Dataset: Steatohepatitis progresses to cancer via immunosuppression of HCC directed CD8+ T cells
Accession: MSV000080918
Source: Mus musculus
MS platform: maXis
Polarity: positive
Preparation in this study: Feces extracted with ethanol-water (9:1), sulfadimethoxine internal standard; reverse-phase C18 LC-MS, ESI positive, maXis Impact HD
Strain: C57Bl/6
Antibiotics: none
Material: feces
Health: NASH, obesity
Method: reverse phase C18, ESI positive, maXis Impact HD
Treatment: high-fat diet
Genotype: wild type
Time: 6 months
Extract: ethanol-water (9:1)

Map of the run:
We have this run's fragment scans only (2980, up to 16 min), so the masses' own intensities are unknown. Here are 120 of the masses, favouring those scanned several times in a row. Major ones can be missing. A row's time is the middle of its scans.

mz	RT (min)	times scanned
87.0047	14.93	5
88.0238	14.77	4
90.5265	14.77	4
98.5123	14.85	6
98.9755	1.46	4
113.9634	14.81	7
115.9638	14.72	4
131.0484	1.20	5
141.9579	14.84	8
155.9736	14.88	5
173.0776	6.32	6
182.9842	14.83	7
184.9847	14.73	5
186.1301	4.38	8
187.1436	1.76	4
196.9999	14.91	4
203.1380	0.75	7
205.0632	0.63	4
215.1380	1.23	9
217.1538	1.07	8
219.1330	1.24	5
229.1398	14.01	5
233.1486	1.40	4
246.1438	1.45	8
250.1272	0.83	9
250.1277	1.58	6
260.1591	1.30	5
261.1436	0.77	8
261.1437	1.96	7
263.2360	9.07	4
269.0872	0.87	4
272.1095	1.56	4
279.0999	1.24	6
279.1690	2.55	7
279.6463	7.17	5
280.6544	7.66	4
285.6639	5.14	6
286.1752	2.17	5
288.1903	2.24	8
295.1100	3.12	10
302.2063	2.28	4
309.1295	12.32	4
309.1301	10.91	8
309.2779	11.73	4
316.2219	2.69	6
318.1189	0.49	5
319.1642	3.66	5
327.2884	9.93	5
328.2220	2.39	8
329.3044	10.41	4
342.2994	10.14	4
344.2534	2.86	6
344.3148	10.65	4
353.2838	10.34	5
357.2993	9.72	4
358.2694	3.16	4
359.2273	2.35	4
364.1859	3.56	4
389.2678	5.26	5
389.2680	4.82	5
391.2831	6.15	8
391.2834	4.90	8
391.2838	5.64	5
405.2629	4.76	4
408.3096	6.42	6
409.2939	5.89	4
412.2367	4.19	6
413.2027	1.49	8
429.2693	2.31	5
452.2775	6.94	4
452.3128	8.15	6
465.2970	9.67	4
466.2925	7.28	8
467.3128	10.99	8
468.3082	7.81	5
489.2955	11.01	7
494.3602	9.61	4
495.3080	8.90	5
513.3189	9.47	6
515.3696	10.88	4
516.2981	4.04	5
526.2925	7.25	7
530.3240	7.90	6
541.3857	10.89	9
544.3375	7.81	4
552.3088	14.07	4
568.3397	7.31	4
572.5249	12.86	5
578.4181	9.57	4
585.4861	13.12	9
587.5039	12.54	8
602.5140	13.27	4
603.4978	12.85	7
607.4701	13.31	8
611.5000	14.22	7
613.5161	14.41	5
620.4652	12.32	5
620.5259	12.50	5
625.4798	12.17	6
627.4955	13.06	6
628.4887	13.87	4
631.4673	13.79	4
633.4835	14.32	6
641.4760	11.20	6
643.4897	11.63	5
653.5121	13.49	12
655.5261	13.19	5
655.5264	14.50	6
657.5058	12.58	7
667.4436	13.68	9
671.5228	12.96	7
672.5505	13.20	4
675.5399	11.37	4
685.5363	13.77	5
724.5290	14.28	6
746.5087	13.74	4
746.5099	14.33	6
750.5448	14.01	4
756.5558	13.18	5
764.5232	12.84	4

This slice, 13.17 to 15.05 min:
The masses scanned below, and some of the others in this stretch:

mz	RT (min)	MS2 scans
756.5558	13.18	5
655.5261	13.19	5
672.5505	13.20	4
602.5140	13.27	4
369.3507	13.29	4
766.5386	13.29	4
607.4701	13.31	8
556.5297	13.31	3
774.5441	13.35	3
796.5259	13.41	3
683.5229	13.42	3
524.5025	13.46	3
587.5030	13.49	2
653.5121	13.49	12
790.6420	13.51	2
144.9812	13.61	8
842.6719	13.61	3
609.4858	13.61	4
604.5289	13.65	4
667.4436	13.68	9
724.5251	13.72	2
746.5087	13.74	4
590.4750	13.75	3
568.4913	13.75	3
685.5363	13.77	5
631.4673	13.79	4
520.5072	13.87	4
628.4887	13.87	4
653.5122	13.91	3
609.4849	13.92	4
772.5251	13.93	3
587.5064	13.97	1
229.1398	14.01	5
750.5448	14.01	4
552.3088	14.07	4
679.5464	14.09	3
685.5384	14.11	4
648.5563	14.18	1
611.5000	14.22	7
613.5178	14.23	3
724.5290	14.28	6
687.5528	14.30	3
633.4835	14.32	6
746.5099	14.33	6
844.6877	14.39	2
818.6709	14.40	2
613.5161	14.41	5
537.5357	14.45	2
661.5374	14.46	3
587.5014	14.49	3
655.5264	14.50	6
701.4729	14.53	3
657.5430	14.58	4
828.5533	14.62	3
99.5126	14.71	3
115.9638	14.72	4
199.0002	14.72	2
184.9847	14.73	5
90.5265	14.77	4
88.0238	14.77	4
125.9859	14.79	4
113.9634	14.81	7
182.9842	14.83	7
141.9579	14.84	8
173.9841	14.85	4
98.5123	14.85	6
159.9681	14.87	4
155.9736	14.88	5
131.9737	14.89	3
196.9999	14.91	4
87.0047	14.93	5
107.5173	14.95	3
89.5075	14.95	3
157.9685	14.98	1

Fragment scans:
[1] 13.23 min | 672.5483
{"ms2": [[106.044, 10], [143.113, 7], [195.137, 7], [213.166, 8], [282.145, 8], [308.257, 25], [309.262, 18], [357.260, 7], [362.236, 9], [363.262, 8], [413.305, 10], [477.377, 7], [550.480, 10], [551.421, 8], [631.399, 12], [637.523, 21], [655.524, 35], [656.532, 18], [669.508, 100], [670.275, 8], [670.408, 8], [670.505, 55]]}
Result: Tentative composition C37H74N3O7+. This scan alone may not settle the call.

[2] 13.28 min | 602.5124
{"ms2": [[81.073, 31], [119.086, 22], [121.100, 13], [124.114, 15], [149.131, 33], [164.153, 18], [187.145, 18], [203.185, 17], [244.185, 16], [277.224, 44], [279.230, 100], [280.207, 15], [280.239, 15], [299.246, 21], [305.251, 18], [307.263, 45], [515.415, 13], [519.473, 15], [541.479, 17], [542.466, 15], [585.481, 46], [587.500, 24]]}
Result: Tentative composition C38H68NO4+.
Assigned peaks:
m/z 119.086 C9H11+
m/z 121.100 C9H13+
m/z 149.131 C11H17+
m/z 279.230 C18H31O2+
m/z 280.207 C20H26N+
m/z 307.263 C20H35O2+
m/z 519.473 C34H63O3+ (loss of C4H5NO)
m/z 585.481 C38H65O4+ (loss of NH3)

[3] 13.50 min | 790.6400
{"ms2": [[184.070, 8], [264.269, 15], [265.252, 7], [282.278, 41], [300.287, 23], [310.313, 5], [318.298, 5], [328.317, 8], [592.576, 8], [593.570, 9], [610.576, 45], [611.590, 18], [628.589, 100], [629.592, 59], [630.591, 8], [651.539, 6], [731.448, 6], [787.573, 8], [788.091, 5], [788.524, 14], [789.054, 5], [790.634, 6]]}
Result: Ion C44H88NO10+, likely [M+H]+ of C44H87NO10; structure open. Likely class: Fatty Acyls.
Assigned peaks:
m/z 264.269 C18H34N+
m/z 265.252 C18H33O+
m/z 282.278 C18H36NO+
m/z 300.287 C18H38NO2+
m/z 318.298 C18H40NO3+
m/z 592.576 C42H74N+
m/z 610.576 C38H76NO4+
m/z 611.590 C39H79O4+
m/z 628.589 C38H78NO5+
m/z 651.539 C36H75O9+
m/z 790.634 precursor

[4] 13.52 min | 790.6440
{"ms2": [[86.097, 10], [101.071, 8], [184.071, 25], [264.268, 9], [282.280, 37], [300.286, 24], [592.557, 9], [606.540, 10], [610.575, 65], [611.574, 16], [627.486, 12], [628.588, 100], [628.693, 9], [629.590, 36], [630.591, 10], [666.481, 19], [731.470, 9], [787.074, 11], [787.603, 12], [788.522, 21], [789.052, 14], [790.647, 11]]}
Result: Tentatively the lipid HexCer 38:0;O4 (C44H87NO10, [M+H]+).
Assigned peaks:
m/z 86.097 C5H12N+
m/z 264.268 C18H34N+
m/z 282.280 C18H36NO+
m/z 300.286 C18H38NO2+
m/z 610.575 C38H76NO4+
m/z 611.574 C42H75O2+
m/z 628.588 C38H78NO5+
m/z 790.647 precursor

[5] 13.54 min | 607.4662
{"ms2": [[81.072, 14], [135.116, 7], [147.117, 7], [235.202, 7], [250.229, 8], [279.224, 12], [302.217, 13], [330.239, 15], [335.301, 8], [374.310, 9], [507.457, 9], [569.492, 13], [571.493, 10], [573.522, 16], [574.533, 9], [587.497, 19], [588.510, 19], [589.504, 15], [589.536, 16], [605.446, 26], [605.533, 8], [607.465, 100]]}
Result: Mass differences fit HCl to 571.493. Low-mass fragments fit 147.117 C11H15+. Formula: undetermined. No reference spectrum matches.

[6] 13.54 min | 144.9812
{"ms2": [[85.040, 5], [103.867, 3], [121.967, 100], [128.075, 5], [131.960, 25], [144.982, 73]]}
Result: Tentative composition C5H2N2NaS+. This scan alone may not settle the call. Some main peaks are unassigned, so the spectrum may be mixed.

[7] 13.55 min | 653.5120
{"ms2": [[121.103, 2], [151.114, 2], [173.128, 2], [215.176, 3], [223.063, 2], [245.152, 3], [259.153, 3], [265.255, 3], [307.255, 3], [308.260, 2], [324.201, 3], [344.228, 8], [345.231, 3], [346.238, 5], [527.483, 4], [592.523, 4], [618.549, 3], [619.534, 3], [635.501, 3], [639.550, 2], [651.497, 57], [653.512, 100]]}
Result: Tentative composition C40H70NaO5+. Another ion of the same compound would help confirm this.

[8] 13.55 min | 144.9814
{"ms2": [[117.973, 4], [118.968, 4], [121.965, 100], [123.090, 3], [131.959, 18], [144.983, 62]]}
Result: Reads as inorganic or metal-containing ion.

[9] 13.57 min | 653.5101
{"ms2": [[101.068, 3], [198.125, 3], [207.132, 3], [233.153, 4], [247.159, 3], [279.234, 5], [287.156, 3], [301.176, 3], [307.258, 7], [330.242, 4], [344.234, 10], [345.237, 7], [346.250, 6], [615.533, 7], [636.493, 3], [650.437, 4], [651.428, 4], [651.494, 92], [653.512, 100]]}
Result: Tentative composition C40H70NaO5+. Another ion of the same compound would help confirm this.

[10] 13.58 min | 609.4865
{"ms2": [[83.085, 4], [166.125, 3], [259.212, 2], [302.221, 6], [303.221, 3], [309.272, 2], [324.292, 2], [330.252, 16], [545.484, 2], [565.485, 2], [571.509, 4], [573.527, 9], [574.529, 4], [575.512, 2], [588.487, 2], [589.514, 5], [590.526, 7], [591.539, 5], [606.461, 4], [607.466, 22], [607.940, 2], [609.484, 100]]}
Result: Tentative composition C40H65O4+. This scan alone may not settle the call.

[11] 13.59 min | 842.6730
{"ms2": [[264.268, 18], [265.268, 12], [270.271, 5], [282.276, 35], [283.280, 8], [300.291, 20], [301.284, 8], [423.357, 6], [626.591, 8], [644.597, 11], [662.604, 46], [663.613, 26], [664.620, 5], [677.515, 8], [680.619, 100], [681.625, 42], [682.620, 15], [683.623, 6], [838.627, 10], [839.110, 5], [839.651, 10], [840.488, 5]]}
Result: Likely the lipid HexCer 42:2;O4 (C48H91NO10, [M+H]+).
Assigned peaks:
m/z 264.268 C18H34N+
m/z 282.276 C18H36NO+
m/z 300.291 C18H38NO2+
m/z 644.597 C42H78NO3+
m/z 662.604 C42H80NO4+
m/z 664.620 C42H82NO4+
m/z 677.515 C37H73O10+
m/z 680.619 C42H82NO5+

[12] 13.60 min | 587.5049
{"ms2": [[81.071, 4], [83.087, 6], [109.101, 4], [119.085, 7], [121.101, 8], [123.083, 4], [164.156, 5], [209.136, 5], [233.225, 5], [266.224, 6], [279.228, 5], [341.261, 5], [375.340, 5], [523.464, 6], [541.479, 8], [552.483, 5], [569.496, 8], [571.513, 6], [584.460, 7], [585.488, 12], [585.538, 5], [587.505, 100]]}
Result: Tentative composition C38H67O4+. This scan alone may not settle the call.

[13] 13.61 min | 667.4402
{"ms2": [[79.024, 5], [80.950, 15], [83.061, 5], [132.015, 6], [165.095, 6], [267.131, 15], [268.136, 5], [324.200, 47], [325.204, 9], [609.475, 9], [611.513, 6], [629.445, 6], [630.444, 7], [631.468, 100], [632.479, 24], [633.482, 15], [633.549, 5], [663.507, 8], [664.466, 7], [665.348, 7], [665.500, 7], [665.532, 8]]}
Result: Mass differences fit HCl to 631.468. Low-mass fragments fit 83.061 C4H7N2+. Formula: undetermined. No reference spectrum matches.

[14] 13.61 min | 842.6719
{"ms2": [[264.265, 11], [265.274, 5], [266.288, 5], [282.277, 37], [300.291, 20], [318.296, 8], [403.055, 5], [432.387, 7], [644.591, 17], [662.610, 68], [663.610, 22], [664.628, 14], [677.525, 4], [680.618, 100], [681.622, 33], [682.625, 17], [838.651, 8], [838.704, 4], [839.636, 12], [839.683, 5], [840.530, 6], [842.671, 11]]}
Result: Likely the lipid HexCer 42:2;O4 (C48H91NO10, [M+H]+).
Assigned peaks:
m/z 264.265 C18H34N+
m/z 282.277 C18H36NO+
m/z 300.291 C18H38NO2+
m/z 644.591 C42H78NO3+
m/z 662.610 C42H80NO4+
m/z 680.618 C42H82NO5+
m/z 842.671 precursor

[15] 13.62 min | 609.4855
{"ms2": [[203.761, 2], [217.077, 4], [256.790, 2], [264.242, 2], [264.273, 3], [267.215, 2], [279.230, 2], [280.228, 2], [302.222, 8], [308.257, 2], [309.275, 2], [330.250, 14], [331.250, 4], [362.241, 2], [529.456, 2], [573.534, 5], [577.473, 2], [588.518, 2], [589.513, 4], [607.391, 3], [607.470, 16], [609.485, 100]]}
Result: Tentative composition C40H65O4+. This scan alone may not settle the call.

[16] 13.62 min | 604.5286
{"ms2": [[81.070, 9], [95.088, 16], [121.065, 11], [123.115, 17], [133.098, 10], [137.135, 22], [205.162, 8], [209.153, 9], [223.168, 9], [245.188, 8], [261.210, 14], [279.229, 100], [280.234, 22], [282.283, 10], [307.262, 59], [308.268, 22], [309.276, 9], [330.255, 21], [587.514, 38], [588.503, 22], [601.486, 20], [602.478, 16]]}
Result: Tentative composition C38H70NO4+. This scan alone may not settle the call.
Assigned peaks:
m/z 81.070 C6H9+
m/z 121.065 C8H9O+
m/z 209.153 C13H21O2+
m/z 223.168 C14H23O2+
m/z 245.188 C17H25O+
m/z 279.229 C18H31O2+
m/z 307.262 C20H35O2+
m/z 309.276 C20H37O2+
Candidates for C38H66O4 [M+NH4]+, with the chance of each:
CCCCCC=CCC=CCCCCCCCC(=O)OCCOC(=O)CCCCCCCC=CCC=CCCCCC, p=0.05
CCC=CCC=CCC=CCC=CCCCCCCCCC(=O)OC(CCCCCCCC)CCCCCCC(=O)O, p=0.05
CCC=CCC=CCC=CCC=CCCCCCCCCCCCCC(=O)OC(CCCCC)CCCCCC(=O)O, p=0.04
other, p=0.86

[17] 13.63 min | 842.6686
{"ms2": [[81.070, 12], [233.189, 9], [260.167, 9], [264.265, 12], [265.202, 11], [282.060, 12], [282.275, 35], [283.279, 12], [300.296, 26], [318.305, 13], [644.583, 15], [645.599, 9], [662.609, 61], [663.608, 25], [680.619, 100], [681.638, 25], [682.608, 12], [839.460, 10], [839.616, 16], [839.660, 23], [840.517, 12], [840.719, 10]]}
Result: Ion C48H92NO10+, likely [M+H]+ of C48H91NO10; structure open. Likely class: Sphingolipids.
Assigned peaks:
m/z 81.070 C6H9+
m/z 233.189 C16H25O+
m/z 282.060 C12H12NO7+
m/z 644.583 C38H78NO6+
m/z 662.609 C42H80NO4+
m/z 663.608 C46H79O2+
m/z 680.619 C42H82NO5+
m/z 681.638 C43H85O5+
m/z 682.608 C45H80NO3+

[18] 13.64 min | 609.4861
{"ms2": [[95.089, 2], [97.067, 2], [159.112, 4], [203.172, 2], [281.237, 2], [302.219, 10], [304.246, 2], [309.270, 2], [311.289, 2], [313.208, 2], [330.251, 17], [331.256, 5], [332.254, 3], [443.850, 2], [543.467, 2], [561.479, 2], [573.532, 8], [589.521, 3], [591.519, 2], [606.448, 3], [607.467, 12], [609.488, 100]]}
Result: Tentative composition C40H65O4+. This scan alone may not settle the call.

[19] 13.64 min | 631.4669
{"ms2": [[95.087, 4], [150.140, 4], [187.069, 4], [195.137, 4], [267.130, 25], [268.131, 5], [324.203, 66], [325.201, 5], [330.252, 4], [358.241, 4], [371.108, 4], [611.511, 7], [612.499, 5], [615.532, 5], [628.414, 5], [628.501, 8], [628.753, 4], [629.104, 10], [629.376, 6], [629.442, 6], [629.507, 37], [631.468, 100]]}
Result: Tentative composition C40H64NaO4+. Another ion of the same compound would help confirm this.

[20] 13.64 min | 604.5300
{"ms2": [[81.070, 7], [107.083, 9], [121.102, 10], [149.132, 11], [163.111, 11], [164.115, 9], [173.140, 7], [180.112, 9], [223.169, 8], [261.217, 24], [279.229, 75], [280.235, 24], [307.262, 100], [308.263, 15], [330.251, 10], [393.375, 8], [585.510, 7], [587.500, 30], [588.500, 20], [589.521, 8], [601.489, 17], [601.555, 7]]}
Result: Tentative composition C38H70NO4+.
Assigned peaks:
m/z 81.070 C6H9+
m/z 121.102 C9H13+
m/z 149.132 C11H17+
m/z 163.111 C11H15O+
m/z 223.169 C14H23O2+
m/z 279.229 C18H31O2+
m/z 307.262 C20H35O2+
m/z 587.500 C38H67O4+ (loss of NH3)
m/z 588.500 C37H66NO4+ (loss of CH4)

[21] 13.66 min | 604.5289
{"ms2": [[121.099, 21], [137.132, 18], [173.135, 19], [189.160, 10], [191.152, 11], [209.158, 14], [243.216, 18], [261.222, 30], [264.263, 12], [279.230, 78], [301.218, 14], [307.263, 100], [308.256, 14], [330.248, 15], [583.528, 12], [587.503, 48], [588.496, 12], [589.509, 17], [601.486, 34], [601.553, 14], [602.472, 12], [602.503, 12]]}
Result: Tentative composition C38H70NO4+.
Assigned peaks:
m/z 137.132 C10H17+
m/z 261.222 C18H29O+
m/z 279.230 C18H31O2+
m/z 301.218 C20H29O2+
m/z 307.263 C20H35O2+
m/z 308.256 C19H34NO2+
m/z 587.503 C38H67O4+ (loss of NH3)
m/z 588.496 C37H66NO4+ (loss of CH4)
Candidates for C38H66O4 [M+NH4]+, with the chance of each:
CCCCCC=CCC=CCCCCCCCC(=O)OCCOC(=O)CCCCCCCC=CCC=CCCCCC, p=0.07
CCC=CCC=CCC=CCC=CCCCCCCCCC(=O)OC(CCCCCCCC)CCCCCCC(=O)O, p=0.07
CCC=CCC=CCC=CCC=CCCCCCCCCCCCCC(=O)OC(CCCCC)CCCCCC(=O)O, p=0.05
other, p=0.81

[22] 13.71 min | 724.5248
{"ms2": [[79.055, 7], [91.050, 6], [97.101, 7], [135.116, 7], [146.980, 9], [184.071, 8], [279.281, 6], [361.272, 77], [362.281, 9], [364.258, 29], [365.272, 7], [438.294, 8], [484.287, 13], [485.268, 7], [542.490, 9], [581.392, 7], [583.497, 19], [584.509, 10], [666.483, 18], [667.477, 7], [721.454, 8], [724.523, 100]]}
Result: Ion formula C41H75NO7P+; adduct and structure open. Likely class: Glycerophospholipids.
Assigned peaks:
m/z 79.055 C6H7+
m/z 97.101 C7H13+
m/z 135.116 C10H15+
m/z 184.071 C5H15NO4P+
m/z 361.272 C23H37O3+
m/z 364.258 C18H39NO4P+
m/z 438.294 C21H45NO6P+
m/z 485.268 C25H42O7P+
m/z 542.490 C36H64NO2+
m/z 581.392 C33H58O6P+
m/z 666.483 C38H69NO6P+ (loss of C3H6O)
m/z 724.523 precursor

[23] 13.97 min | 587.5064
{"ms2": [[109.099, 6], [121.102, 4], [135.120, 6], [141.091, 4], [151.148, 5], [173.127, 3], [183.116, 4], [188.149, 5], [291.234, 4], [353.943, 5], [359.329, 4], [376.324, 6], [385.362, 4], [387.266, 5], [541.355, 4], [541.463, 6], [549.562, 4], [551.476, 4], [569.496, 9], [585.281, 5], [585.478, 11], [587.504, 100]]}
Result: Tentative composition C38H67O4+. This scan alone may not settle the call.

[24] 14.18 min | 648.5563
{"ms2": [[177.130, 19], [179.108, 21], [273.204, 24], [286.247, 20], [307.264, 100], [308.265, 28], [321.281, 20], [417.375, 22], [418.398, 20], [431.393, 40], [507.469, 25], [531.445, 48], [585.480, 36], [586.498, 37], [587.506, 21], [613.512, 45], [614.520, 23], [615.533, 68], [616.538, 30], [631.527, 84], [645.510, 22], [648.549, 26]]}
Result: Tentative composition C40H74NO5+. Another ion of the same compound would help confirm this.

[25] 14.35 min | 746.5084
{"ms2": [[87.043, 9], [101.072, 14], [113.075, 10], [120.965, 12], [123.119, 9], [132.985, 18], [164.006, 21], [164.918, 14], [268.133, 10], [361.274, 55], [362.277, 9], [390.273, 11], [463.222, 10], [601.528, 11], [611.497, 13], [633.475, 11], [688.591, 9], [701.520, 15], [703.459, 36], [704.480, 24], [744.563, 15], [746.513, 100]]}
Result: Tentative composition C43H73NO7P+. This scan alone may not settle the call.
Assigned peaks:
m/z 87.043 C4H7O2+
m/z 268.133 C17H18NO2+
m/z 361.274 C23H37O3+
m/z 390.273 C20H41NO4P+
m/z 463.222 C25H36O6P+
m/z 746.513 precursor

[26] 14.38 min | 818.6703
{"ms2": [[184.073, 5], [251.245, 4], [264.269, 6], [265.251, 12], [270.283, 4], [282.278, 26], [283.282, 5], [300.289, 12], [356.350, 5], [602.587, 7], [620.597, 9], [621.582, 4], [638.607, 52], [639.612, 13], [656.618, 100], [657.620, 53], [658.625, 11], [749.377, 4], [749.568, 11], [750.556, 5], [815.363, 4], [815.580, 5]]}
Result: Ion C46H92NO10+, likely [M+H]+ of C46H91NO10; structure open. Likely class: Sphingolipids.
Assigned peaks:
m/z 264.269 C18H34N+
m/z 265.251 C18H33O+
m/z 282.278 C18H36NO+
m/z 300.289 C18H38NO2+
m/z 356.350 C22H46NO2+
m/z 620.597 C40H78NO3+
m/z 638.607 C40H80NO4+
m/z 656.618 C40H82NO5+
m/z 657.620 C44H81O3+

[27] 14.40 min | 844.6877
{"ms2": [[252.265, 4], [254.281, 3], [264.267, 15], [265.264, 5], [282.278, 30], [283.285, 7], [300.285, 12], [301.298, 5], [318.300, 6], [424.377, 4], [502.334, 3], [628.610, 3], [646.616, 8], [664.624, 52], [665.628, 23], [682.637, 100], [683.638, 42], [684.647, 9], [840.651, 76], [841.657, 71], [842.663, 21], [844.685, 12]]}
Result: Ion formula C48H94NO10+; adduct and structure open.
Assigned peaks:
m/z 264.267 C18H34N+
m/z 282.278 C18H36NO+
m/z 318.300 C18H40NO3+
m/z 646.616 C42H80NO3+
m/z 664.624 C42H82NO4+
m/z 682.637 C42H84NO5+
m/z 684.647 C42H86NO5+
m/z 844.685 precursor

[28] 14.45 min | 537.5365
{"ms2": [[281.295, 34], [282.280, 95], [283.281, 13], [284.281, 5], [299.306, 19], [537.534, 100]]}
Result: Ion C34H69N2O2+, likely [M+H]+ of C34H68N2O2; structure open. Likely class: Fatty Acyls.
Assigned peaks:
m/z 281.295 C18H37N2+
m/z 282.280 C18H36NO+
m/z 299.306 C18H39N2O+
m/z 537.534 precursor
Candidates for C34H68N2O2 [M+H]+, with the chance of each:
N-[2-(hexadecanoylamino)ethyl]hexadecanamide, CCCCCCCCCCCCCCCC(=O)NCCNC(=O)CCCCCCCCCCCCCCC, p=0.61
other, p=0.39

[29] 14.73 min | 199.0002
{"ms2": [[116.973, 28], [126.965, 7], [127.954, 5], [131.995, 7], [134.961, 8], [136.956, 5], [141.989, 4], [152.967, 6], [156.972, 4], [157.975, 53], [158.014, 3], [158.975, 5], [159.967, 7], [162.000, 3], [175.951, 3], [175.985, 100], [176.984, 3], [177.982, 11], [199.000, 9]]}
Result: Reads as inorganic or metal-containing ion.

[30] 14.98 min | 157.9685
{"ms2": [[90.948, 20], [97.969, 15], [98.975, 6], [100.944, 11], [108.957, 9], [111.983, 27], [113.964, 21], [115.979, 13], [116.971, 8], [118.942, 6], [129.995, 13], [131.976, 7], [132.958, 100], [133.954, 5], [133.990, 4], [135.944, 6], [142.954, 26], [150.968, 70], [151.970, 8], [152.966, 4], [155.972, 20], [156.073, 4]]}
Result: Reads as inorganic or metal-containing ion.

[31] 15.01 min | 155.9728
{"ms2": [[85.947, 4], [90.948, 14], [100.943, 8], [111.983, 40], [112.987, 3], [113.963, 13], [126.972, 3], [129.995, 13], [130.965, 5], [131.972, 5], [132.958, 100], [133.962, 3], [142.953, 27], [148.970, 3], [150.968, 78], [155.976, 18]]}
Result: Reads as inorganic or metal-containing ion.

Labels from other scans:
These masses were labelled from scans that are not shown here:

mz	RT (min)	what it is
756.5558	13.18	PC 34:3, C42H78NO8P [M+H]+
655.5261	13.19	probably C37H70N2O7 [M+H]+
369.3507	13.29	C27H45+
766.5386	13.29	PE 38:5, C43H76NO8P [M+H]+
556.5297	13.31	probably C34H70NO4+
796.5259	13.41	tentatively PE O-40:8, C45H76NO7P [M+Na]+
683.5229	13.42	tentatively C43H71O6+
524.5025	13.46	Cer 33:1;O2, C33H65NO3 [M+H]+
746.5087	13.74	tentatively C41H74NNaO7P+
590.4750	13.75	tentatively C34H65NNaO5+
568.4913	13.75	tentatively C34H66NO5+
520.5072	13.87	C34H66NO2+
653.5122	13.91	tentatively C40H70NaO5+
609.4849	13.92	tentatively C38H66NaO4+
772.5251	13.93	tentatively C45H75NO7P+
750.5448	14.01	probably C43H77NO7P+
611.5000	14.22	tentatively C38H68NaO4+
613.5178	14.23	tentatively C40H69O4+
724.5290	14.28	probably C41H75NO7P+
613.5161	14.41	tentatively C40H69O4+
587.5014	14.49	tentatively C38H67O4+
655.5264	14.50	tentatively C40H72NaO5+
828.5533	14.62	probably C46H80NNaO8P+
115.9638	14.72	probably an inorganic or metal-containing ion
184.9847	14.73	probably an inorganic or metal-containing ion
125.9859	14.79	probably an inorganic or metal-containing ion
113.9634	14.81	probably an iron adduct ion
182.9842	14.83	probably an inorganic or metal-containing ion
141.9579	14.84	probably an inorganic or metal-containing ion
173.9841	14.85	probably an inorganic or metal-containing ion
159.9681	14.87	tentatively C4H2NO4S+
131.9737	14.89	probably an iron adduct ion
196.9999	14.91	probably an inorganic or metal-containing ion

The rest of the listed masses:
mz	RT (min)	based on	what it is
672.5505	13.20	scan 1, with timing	probably [M+NH4]+ of the molecule that gives 655.5261 (C37H70N2O7)
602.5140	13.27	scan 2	tentatively C38H68NO4+
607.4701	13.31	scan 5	unknown
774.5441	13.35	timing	probably [M+H]+ of the molecule that gives 796.5259 (tentatively PE O-40:8)
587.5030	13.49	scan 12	tentatively C38H67O4+
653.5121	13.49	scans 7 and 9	tentatively C40H70NaO5+
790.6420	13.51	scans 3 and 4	tentatively HexCer 38:0;O4, C44H87NO10 [M+H]+
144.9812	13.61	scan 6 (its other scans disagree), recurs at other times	tentatively C5H2N2NaS+ (the spectrum may be mixed) (perhaps background, or a peak's tail)
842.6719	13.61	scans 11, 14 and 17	likely HexCer 42:2;O4, C48H91NO10 [M+H]+
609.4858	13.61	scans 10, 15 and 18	tentatively C40H65O4+
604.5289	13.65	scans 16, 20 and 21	tentatively C38H70NO4+
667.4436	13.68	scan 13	unknown
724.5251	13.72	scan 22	C41H75NO7P+
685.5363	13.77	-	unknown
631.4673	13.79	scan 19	tentatively C40H64NaO4+
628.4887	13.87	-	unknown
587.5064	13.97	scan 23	tentatively C38H67O4+
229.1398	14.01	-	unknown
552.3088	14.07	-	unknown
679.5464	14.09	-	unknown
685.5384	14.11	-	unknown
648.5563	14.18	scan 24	tentatively C40H74NO5+
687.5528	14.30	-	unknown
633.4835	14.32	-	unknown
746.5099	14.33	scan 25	tentatively C43H73NO7P+
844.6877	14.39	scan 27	C48H94NO10+
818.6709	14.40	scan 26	probably C46H91NO10 [M+H]+
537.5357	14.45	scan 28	probably C34H68N2O2 [M+H]+
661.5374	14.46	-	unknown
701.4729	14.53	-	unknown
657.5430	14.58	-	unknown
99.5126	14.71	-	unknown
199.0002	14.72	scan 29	probably an inorganic or metal-containing ion
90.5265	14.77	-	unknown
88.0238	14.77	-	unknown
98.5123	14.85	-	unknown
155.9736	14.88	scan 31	probably an inorganic or metal-containing ion
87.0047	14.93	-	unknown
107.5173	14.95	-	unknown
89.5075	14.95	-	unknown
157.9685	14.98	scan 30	probably an inorganic or metal-containing ion

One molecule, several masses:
- At 13.19 min, 2 masses probably come from one molecule, C37H70N2O7: 655.5261 [M+H]+ and 672.5505 [M+NH4]+.
- At 13.41 min, 2 masses probably come from one molecule, tentatively PE O-40:8 (C45H76NO7P): 796.5259 [M+Na]+ and 774.5441 [M+H]+.